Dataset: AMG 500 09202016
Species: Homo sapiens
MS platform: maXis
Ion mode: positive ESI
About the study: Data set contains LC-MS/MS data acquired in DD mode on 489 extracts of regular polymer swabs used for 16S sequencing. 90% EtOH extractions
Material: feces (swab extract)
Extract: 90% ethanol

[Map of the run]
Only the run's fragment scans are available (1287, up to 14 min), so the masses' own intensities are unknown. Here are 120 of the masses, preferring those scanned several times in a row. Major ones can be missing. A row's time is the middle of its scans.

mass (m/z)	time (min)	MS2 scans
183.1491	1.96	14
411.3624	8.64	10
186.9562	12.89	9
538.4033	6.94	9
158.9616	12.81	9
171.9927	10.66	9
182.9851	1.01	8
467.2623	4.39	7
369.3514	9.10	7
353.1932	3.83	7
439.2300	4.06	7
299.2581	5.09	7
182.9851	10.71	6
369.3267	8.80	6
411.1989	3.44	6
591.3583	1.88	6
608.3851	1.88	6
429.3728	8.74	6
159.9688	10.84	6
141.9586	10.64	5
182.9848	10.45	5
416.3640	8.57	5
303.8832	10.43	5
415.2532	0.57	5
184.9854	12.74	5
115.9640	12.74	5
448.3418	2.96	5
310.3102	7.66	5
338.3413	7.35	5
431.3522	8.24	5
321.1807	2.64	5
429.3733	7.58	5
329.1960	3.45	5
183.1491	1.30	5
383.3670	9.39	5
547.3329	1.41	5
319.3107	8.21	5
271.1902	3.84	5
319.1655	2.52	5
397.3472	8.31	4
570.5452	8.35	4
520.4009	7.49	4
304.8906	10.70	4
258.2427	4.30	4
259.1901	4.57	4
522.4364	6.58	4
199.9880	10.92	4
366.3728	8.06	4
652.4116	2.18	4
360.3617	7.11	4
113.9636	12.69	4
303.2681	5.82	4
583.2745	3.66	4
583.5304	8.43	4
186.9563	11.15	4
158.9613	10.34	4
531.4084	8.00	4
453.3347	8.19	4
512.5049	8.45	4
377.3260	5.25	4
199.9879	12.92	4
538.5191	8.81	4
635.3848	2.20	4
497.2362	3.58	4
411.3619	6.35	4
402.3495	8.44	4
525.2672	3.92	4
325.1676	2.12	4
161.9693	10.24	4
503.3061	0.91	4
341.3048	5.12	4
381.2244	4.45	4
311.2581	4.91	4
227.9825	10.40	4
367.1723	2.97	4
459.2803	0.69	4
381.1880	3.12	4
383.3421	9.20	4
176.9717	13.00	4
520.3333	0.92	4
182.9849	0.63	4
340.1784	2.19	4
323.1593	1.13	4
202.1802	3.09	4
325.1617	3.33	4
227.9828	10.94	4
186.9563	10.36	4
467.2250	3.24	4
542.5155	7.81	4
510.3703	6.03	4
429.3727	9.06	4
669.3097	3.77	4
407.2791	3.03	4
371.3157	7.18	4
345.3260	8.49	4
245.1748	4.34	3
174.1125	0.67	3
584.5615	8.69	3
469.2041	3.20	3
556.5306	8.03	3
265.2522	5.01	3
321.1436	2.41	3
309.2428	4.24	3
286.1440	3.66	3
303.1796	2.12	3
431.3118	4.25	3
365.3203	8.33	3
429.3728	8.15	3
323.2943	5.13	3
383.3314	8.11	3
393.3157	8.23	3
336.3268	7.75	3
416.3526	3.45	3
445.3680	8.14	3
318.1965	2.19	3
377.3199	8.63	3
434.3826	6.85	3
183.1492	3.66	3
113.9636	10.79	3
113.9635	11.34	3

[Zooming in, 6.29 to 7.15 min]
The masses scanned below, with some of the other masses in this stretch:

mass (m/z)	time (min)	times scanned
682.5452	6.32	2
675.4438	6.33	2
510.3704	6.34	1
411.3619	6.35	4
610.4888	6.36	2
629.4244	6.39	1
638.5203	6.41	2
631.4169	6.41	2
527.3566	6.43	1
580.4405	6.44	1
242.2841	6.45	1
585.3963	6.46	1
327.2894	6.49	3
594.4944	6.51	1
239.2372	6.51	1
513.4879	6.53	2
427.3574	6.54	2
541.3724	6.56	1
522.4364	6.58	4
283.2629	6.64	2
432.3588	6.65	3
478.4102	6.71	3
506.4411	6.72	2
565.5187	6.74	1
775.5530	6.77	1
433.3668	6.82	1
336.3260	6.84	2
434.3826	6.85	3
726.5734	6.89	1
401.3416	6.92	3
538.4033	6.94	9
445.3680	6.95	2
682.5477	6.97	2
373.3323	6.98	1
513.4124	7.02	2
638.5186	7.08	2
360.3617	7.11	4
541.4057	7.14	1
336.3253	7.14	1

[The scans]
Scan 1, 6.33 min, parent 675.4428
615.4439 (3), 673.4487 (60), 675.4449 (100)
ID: Tentative composition C34H68KO10+. This ion alone may not settle the call.

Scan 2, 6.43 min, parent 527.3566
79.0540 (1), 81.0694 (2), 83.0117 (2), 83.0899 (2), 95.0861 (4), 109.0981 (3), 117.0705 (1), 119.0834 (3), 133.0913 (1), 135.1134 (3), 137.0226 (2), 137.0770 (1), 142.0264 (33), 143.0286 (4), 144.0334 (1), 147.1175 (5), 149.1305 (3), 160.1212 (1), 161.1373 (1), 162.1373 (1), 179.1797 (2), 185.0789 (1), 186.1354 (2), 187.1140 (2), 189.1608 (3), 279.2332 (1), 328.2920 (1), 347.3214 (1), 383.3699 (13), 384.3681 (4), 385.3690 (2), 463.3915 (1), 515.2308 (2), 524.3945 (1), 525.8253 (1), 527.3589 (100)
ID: Fragments with one fitting formula: 95.0861 C7H11+, 81.0694 C6H9+.

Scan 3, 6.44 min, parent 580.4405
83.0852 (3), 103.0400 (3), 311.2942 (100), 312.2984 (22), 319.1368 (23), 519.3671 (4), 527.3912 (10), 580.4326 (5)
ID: [M+NH4]+ of C30H58O9; a weak lead is CCCCCCCCCCCCCCCCCC(=O)OCCOCCOCCOCCOCCOCC(=O)O or something close to it.
Annotated peaks: 311.2942 C20H39O2+; 319.1368 C14H23O8+; 527.3912 C30H55O7+ (loss of 2 H2O + NH3)

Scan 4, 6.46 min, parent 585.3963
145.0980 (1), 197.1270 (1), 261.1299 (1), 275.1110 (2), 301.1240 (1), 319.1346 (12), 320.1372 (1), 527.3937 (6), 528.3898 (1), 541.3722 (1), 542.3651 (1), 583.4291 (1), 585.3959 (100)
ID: Elutes with scan 3, and the two masses fit one molecule, C30H58O9, as [M+NH4]+ there and [M+Na]+ here. Likely CCCCCCCCCCCCCCCCCC(=O)OCCOCCOCCOCCOCCOCC(=O)O or a close isomer (C30H58O9, [M+Na]+). Class: Carboxylic acids and derivatives.
Annotated peaks: 261.1299 C10H22NaO6+; 301.1240 C12H22NaO7+; 319.1346 C12H24NaO8+; 585.3959 C30H58NaO9+ precursor

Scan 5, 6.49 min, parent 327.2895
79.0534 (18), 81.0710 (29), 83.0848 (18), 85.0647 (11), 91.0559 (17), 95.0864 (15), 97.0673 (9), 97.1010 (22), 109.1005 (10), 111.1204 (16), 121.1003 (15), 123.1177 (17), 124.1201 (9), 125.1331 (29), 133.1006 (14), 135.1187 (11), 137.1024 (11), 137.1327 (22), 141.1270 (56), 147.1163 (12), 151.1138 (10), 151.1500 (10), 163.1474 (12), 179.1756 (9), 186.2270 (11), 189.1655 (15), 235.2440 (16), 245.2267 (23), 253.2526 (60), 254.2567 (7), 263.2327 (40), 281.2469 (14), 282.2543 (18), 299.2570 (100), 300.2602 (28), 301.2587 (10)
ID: Ion C20H39O3+, likely [M+H]+ of C20H38O3; structure open.
Annotated peaks: 79.0534 C6H7+; 83.0848 C6H11+; 85.0647 C5H9O+; 95.0864 C7H11+; 97.1010 C7H13+; 109.1005 C8H13+; 121.1003 C9H13+; 125.1331 C9H17+; 133.1006 C10H13+; 137.1327 C10H17+ (loss of C10H22O3); 141.1270 C9H17O+ (loss of C11H22O2); 147.1163 C11H15+; 163.1474 C12H19+; 245.2267 C18H29+; 253.2526 C17H33O+ (loss of C3H6O2); 281.2469 C18H33O2+ (loss of C2H6O); 299.2570 C18H35O3+ (loss of C2H4)
Structure candidates for C20H38O3 [M+H]+, most likely first: ethyl 10-oxooctadecanoate, CCCCCCCCC(=O)CCCCCCCCC(=O)OCC 25%; other 75%

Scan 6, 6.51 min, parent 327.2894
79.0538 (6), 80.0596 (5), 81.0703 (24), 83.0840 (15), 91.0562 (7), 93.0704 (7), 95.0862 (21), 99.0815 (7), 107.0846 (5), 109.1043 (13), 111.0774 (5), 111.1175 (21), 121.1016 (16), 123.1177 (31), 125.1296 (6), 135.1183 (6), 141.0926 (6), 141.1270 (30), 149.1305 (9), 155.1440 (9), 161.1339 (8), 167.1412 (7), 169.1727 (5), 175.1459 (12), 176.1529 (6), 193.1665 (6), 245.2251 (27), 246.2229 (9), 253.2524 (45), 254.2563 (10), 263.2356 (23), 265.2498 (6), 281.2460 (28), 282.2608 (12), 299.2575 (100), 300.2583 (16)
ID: Ion C20H39O3+, likely [M+H]+ of C20H38O3; structure open.
Annotated peaks: 79.0538 C6H7+; 81.0703 C6H9+; 93.0704 C7H9+; 95.0862 C7H11+; 107.0846 C8H11+; 111.1175 C8H15+; 121.1016 C9H13+; 141.1270 C9H17O+ (loss of C11H22O2); 245.2251 C18H29+; 253.2524 C17H33O+ (loss of C3H6O2); 263.2356 C18H31O+; 281.2460 C18H33O2+ (loss of C2H6O); 299.2575 C18H35O3+ (loss of C2H4)
Structure candidates for C20H38O3 [M+H]+, most likely first: ethyl 10-oxooctadecanoate, CCCCCCCCC(=O)CCCCCCCCC(=O)OCC 25%; other 75%

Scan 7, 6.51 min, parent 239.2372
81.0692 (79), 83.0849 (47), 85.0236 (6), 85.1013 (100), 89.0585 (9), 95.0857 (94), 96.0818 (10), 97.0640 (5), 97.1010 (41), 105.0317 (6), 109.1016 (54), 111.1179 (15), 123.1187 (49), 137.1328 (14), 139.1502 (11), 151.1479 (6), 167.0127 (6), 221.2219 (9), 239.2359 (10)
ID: The ion is C16H31O+.
Annotated peaks: 81.0692 C6H9+ (loss of C10H22O); 83.0849 C6H11+ (loss of C10H20O); 85.1013 C6H13+ (loss of C10H18O); 95.0857 C7H11+ (loss of C9H20O); 97.0640 C6H9O+ (loss of C10H22); 97.1010 C7H13+ (loss of C9H18O); 109.1016 C8H13+ (loss of C8H18O); 137.1328 C10H17+ (loss of C6H14O); 151.1479 C11H19+ (loss of C5H12O); 239.2359 C16H31O+ precursor

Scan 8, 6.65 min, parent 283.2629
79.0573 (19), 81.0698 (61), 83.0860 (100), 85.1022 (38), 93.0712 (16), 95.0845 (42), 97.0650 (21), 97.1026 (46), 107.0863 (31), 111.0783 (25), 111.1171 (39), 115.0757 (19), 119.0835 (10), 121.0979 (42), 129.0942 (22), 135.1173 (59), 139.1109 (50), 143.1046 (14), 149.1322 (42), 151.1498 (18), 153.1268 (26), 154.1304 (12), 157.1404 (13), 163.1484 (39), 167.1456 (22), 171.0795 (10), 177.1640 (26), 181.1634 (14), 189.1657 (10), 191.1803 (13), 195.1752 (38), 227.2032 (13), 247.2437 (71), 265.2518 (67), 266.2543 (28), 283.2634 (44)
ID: The ion is C18H35O2+.
Annotated peaks: 81.0698 C6H9+; 83.0860 C6H11+; 95.0845 C7H11+ (loss of C11H24O2); 97.0650 C6H9O+ (loss of C12H26O); 107.0863 C8H11+; 111.1171 C8H15+ (loss of C10H20O2); 115.0757 C6H11O2+ (loss of C12H24); 135.1173 C10H15+; 139.1109 C9H15O+ (loss of C9H20O); 149.1322 C11H17+; 153.1268 C10H17O+ (loss of C8H18O); 265.2518 C18H33O+ (loss of H2O); 283.2634 C18H35O2+ precursor

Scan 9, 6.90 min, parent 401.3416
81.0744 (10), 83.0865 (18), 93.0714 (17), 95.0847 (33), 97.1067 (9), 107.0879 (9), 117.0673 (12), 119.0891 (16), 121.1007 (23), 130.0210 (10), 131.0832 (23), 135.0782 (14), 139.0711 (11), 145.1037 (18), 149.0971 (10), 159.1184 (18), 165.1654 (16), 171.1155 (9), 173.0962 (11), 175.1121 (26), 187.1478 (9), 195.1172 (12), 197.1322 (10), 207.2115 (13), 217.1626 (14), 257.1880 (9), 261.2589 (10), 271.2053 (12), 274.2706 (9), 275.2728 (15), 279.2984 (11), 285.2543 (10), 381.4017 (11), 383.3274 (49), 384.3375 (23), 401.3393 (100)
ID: The ion is C27H45O2+.

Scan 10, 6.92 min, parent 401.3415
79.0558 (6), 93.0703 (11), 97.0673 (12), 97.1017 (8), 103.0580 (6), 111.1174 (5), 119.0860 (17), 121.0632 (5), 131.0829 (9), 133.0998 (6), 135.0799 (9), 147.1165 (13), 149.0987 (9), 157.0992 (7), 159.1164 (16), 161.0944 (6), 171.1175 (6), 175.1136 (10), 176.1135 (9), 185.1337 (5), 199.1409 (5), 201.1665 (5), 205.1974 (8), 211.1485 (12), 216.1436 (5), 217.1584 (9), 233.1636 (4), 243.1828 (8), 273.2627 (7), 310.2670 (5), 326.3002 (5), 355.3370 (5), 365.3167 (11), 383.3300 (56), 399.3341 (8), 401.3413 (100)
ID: The ion is C27H45O2+.
Annotated peaks: 93.0703 C7H9+; 97.1017 C7H13+; 111.1174 C8H15+; 119.0860 C9H11+; 135.0799 C9H11O+; 147.1165 C11H15+; 159.1164 C12H15+; 171.1175 C13H15+; 211.1485 C16H19+; 217.1584 C15H21O+ (loss of C12H24O); 355.3370 C26H43+ (loss of CH2O2); 383.3300 C27H43O+ (loss of H2O)
Structure candidates for C27H44O2 [M+H]+, most likely first: alfacalcidol, C=C1C(=CC=C2CCCC3(C)C2CCC3C(C)CCCC(C)C)CC(O)CC1O 25%; 7-Dehydrocholesterol 5,6-oxide, CC(C)CCCC(C)C1CCC2C3=CC4OC45CC(O)CCC5(C)C3CCC21C 9%; Cholesta-5,7-diene-1,3-diol, CC(C)CCCC(C)C1CCC2C3=CC=C4CC(O)CC(O)C4(C)C3CCC21C 7%; 7-alpha-hydroxy-4-cholesten-3-one, CC(C)CCCC(C)C1CCC2C3C(O)CC4=CC(=O)CCC4(C)C3CCC12C 7%; other 52%

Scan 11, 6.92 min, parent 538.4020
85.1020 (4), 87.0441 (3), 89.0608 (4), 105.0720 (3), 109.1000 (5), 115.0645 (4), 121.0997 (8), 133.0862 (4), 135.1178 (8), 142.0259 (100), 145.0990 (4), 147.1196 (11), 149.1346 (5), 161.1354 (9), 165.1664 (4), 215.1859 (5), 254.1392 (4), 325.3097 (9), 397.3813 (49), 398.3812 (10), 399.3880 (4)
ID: Likely CCC(CCC(C)C1CCC2C3CC=C4CC(OP(=O)(O)OCCN)CCC4(C)C3CCC12C)C(C)C (C31H56NO4P, [M+H]+). A better scan would help confirm this.
Annotated peaks: 85.1020 C6H13+; 109.1000 C8H13+; 142.0259 C2H9NO4P+; 397.3813 C29H49+ (loss of C2H8NO4P)
Structure candidates for C31H56NO4P [M+H]+, most likely first: CCC(CCC(C)C1CCC2C3CC=C4CC(OP(=O)(O)OCCN)CCC4(C)C3CCC12C)C(C)C 71%; other 29%

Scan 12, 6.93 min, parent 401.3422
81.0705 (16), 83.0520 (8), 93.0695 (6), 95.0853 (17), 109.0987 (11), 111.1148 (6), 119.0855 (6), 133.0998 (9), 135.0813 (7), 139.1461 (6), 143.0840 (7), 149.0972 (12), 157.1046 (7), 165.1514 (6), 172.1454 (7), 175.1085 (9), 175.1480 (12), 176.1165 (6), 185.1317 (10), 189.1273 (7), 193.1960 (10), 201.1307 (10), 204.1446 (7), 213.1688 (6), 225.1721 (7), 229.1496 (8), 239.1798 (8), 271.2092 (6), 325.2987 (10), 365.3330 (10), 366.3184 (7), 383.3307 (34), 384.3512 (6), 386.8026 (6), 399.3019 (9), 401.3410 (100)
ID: The ion is C27H45O2+.

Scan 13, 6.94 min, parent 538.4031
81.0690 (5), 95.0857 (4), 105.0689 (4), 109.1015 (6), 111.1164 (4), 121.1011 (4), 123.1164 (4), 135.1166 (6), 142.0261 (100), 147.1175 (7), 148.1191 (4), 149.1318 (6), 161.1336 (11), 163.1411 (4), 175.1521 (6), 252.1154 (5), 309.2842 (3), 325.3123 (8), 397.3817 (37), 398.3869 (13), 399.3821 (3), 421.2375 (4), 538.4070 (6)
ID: Likely CCC(CCC(C)C1CCC2C3CC=C4CC(OP(=O)(O)OCCN)CCC4(C)C3CCC12C)C(C)C (C31H56NO4P, [M+H]+).
Annotated peaks: 81.0690 C6H9+; 95.0857 C7H11+; 109.1015 C8H13+; 121.1011 C9H13+; 123.1164 C9H15+; 135.1166 C10H15+; 142.0261 C2H9NO4P+; 147.1175 C11H15+; 149.1318 C11H17+; 397.3817 C29H49+ (loss of C2H8NO4P); 538.4070 C31H57NO4P+ precursor
Structure candidates for C31H56NO4P [M+H]+, most likely first: CCC(CCC(C)C1CCC2C3CC=C4CC(OP(=O)(O)OCCN)CCC4(C)C3CCC12C)C(C)C 72%; other 28%

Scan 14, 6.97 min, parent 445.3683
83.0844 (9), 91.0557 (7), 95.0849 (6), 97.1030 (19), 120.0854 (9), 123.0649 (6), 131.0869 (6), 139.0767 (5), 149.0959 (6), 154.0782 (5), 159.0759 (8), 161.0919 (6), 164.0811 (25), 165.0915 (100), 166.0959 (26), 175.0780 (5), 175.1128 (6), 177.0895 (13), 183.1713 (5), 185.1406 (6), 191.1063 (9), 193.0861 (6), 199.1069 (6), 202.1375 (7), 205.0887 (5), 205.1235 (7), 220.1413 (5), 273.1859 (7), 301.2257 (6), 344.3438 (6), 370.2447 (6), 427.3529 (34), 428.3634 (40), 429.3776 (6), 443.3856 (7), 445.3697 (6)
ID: The ion is C29H49O3+.
Annotated peaks: 83.0844 C6H11+; 95.0849 C7H11+; 149.0959 C10H13O+; 165.0915 C10H13O2+; 191.1063 C12H15O2+; 193.0861 C11H13O3+; 273.1859 C18H25O2+ (loss of C11H24O); 428.3634 C29H48O2+•; 445.3697 C29H49O3+ precursor

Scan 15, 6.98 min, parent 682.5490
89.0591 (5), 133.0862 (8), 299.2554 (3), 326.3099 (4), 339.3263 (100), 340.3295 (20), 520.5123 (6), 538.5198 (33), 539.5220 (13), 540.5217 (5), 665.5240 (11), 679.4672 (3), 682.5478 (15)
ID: The ion is C36H76NO10+. A better scan would help confirm this.
Annotated peaks: 339.3263 C22H43O2+; 538.5198 C34H68NO3+; 682.5478 C36H76NO10+ precursor

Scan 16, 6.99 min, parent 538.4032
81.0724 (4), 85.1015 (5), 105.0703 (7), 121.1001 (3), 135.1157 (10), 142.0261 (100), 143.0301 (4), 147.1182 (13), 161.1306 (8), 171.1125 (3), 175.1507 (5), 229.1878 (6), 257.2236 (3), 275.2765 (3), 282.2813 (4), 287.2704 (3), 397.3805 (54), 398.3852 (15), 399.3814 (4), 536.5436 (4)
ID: Fragments with one fitting formula: 105.0703 C8H9+. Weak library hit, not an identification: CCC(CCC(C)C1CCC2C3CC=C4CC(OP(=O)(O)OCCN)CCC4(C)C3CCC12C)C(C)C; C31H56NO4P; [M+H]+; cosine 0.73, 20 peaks.

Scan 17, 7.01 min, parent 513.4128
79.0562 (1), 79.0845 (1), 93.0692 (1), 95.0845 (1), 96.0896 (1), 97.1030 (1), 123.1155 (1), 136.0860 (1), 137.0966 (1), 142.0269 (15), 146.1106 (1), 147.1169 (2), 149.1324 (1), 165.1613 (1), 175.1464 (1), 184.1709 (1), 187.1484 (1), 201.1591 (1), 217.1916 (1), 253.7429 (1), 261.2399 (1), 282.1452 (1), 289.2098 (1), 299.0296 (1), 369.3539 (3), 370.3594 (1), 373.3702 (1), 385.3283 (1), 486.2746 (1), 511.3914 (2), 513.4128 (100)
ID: Tentative composition C28H58NaO6+. This ion alone may not settle the call.

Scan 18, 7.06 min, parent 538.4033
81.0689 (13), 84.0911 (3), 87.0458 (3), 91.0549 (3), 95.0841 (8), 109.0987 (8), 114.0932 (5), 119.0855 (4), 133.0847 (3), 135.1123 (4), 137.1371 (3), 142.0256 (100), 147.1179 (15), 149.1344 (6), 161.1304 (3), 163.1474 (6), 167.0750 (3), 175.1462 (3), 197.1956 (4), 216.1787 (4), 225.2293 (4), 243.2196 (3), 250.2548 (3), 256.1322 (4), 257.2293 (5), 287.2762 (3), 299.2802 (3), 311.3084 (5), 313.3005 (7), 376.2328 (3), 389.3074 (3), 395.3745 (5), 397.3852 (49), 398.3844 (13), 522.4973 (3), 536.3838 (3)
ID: Losses from the precursor: C2H8NO4P to 397.3852. Fragments with one fitting formula: 163.1474 C12H19+.

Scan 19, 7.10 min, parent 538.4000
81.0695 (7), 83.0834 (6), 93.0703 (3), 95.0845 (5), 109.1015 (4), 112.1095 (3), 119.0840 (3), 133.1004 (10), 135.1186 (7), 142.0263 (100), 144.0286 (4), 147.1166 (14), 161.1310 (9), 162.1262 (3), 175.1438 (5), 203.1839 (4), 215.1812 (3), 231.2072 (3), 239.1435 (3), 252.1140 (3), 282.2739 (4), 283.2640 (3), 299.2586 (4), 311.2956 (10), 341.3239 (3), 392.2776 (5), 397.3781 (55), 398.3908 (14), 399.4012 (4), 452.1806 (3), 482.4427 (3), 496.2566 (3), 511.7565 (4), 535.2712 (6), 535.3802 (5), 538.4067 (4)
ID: Likely CCC(CCC(C)C1CCC2C3CC=C4CC(OP(=O)(O)OCCN)CCC4(C)C3CCC12C)C(C)C (C31H56NO4P, [M+H]+). Class: Steroids and steroid derivatives.
Annotated peaks: 81.0695 C6H9+; 95.0845 C7H11+; 133.1004 C10H13+; 142.0263 C2H9NO4P+; 147.1166 C11H15+; 538.4067 C31H57NO4P+ precursor
Structure candidates for C31H56NO4P [M+H]+, most likely first: CCC(CCC(C)C1CCC2C3CC=C4CC(OP(=O)(O)OCCN)CCC4(C)C3CCC12C)C(C)C 72%; other 28%

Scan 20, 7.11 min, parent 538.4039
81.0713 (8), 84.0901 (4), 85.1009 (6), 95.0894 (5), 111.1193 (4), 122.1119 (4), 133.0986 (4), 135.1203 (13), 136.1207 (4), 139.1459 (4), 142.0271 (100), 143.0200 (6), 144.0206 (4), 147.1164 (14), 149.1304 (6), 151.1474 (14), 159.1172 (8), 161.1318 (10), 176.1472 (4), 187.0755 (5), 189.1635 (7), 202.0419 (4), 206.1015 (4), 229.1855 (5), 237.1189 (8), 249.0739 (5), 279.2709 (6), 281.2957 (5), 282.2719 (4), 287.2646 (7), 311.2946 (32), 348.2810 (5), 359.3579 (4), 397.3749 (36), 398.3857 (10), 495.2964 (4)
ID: Likely CCC(CCC(C)C1CCC2C3CC=C4CC(OP(=O)(O)OCCN)CCC4(C)C3CCC12C)C(C)C (C31H56NO4P, [M+H]+). A better scan would help confirm this.
Annotated peaks: 85.1009 C6H13+; 142.0271 C2H9NO4P+; 147.1164 C11H15+; 151.1474 C11H19+; 159.1172 C12H15+; 161.1318 C12H17+; 189.1635 C14H21+
Structure candidates for C31H56NO4P [M+H]+, most likely first: CCC(CCC(C)C1CCC2C3CC=C4CC(OP(=O)(O)OCCN)CCC4(C)C3CCC12C)C(C)C 70%; other 30%

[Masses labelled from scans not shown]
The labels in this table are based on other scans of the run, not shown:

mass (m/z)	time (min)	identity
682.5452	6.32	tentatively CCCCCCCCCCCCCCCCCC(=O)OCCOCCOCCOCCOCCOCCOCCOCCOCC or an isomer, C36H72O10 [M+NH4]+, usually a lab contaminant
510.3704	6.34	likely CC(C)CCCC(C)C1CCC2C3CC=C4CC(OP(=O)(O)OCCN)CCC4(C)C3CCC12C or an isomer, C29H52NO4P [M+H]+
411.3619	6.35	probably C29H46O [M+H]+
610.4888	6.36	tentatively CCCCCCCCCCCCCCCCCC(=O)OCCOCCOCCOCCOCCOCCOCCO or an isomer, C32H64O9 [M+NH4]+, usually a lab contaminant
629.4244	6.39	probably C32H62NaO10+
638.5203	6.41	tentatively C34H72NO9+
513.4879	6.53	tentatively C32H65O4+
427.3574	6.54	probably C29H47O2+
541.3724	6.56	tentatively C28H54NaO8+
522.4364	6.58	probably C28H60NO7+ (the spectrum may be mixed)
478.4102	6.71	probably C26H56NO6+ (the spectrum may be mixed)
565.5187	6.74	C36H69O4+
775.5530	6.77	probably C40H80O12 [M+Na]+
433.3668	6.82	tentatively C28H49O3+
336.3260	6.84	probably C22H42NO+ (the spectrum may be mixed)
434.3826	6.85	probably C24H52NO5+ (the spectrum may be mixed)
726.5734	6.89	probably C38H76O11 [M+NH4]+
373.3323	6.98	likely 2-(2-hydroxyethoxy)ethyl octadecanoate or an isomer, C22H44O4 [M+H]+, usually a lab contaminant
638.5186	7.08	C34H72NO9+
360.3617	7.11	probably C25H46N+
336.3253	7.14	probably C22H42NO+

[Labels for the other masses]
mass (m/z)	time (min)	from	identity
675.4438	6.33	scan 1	tentatively C34H68KO10+
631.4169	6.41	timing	probably [M+K]+ of the molecule that gives 610.4888 (tentatively CCCCCCCCCCCCCCCCCC(=O)OCCOCCOCCOCCOCCOCCOCCO or an isomer), usually a lab contaminant
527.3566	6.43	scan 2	unlabelled
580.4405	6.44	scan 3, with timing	probably [M+NH4]+ of the molecule that gives 585.3963 (C30H58O9), usually a lab contaminant
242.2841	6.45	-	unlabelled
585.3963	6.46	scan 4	likely CCCCCCCCCCCCCCCCCC(=O)OCCOCCOCCOCCOCCOCC(=O)O or an isomer, C30H58O9 [M+Na]+, usually a lab contaminant
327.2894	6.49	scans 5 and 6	probably C20H38O3 [M+H]+
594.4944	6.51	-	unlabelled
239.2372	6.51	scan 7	C16H31O+
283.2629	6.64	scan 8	C18H35O2+
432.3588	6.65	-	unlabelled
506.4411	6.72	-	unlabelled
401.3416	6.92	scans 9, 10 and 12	probably C27H45O2+
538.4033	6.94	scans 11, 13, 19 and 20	likely CCC(CCC(C)C1CCC2C3CC=C4CC(OP(=O)(O)OCCN)CCC4(C)C3CCC12C)C(C)C, C31H56NO4P [M+H]+
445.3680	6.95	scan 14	C29H49O3+
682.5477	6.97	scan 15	probably C36H76NO10+
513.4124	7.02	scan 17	tentatively C28H58NaO6+
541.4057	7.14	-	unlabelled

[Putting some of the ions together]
- At 6.36 min, 2 masses probably come from one molecule, tentatively CCCCCCCCCCCCCCCCCC(=O)OCCOCCOCCOCCOCCOCCOCCO or an isomer (C32H64O9), usually a lab contaminant: 610.4888 [M+NH4]+ and 631.4169 [M+K]+.
- At 6.46 min, 2 masses probably come from one molecule, likely CCCCCCCCCCCCCCCCCC(=O)OCCOCCOCCOCCOCCOCC(=O)O or an isomer (C30H58O9), usually a lab contaminant: 585.3963 [M+Na]+ and 580.4405 [M+NH4]+.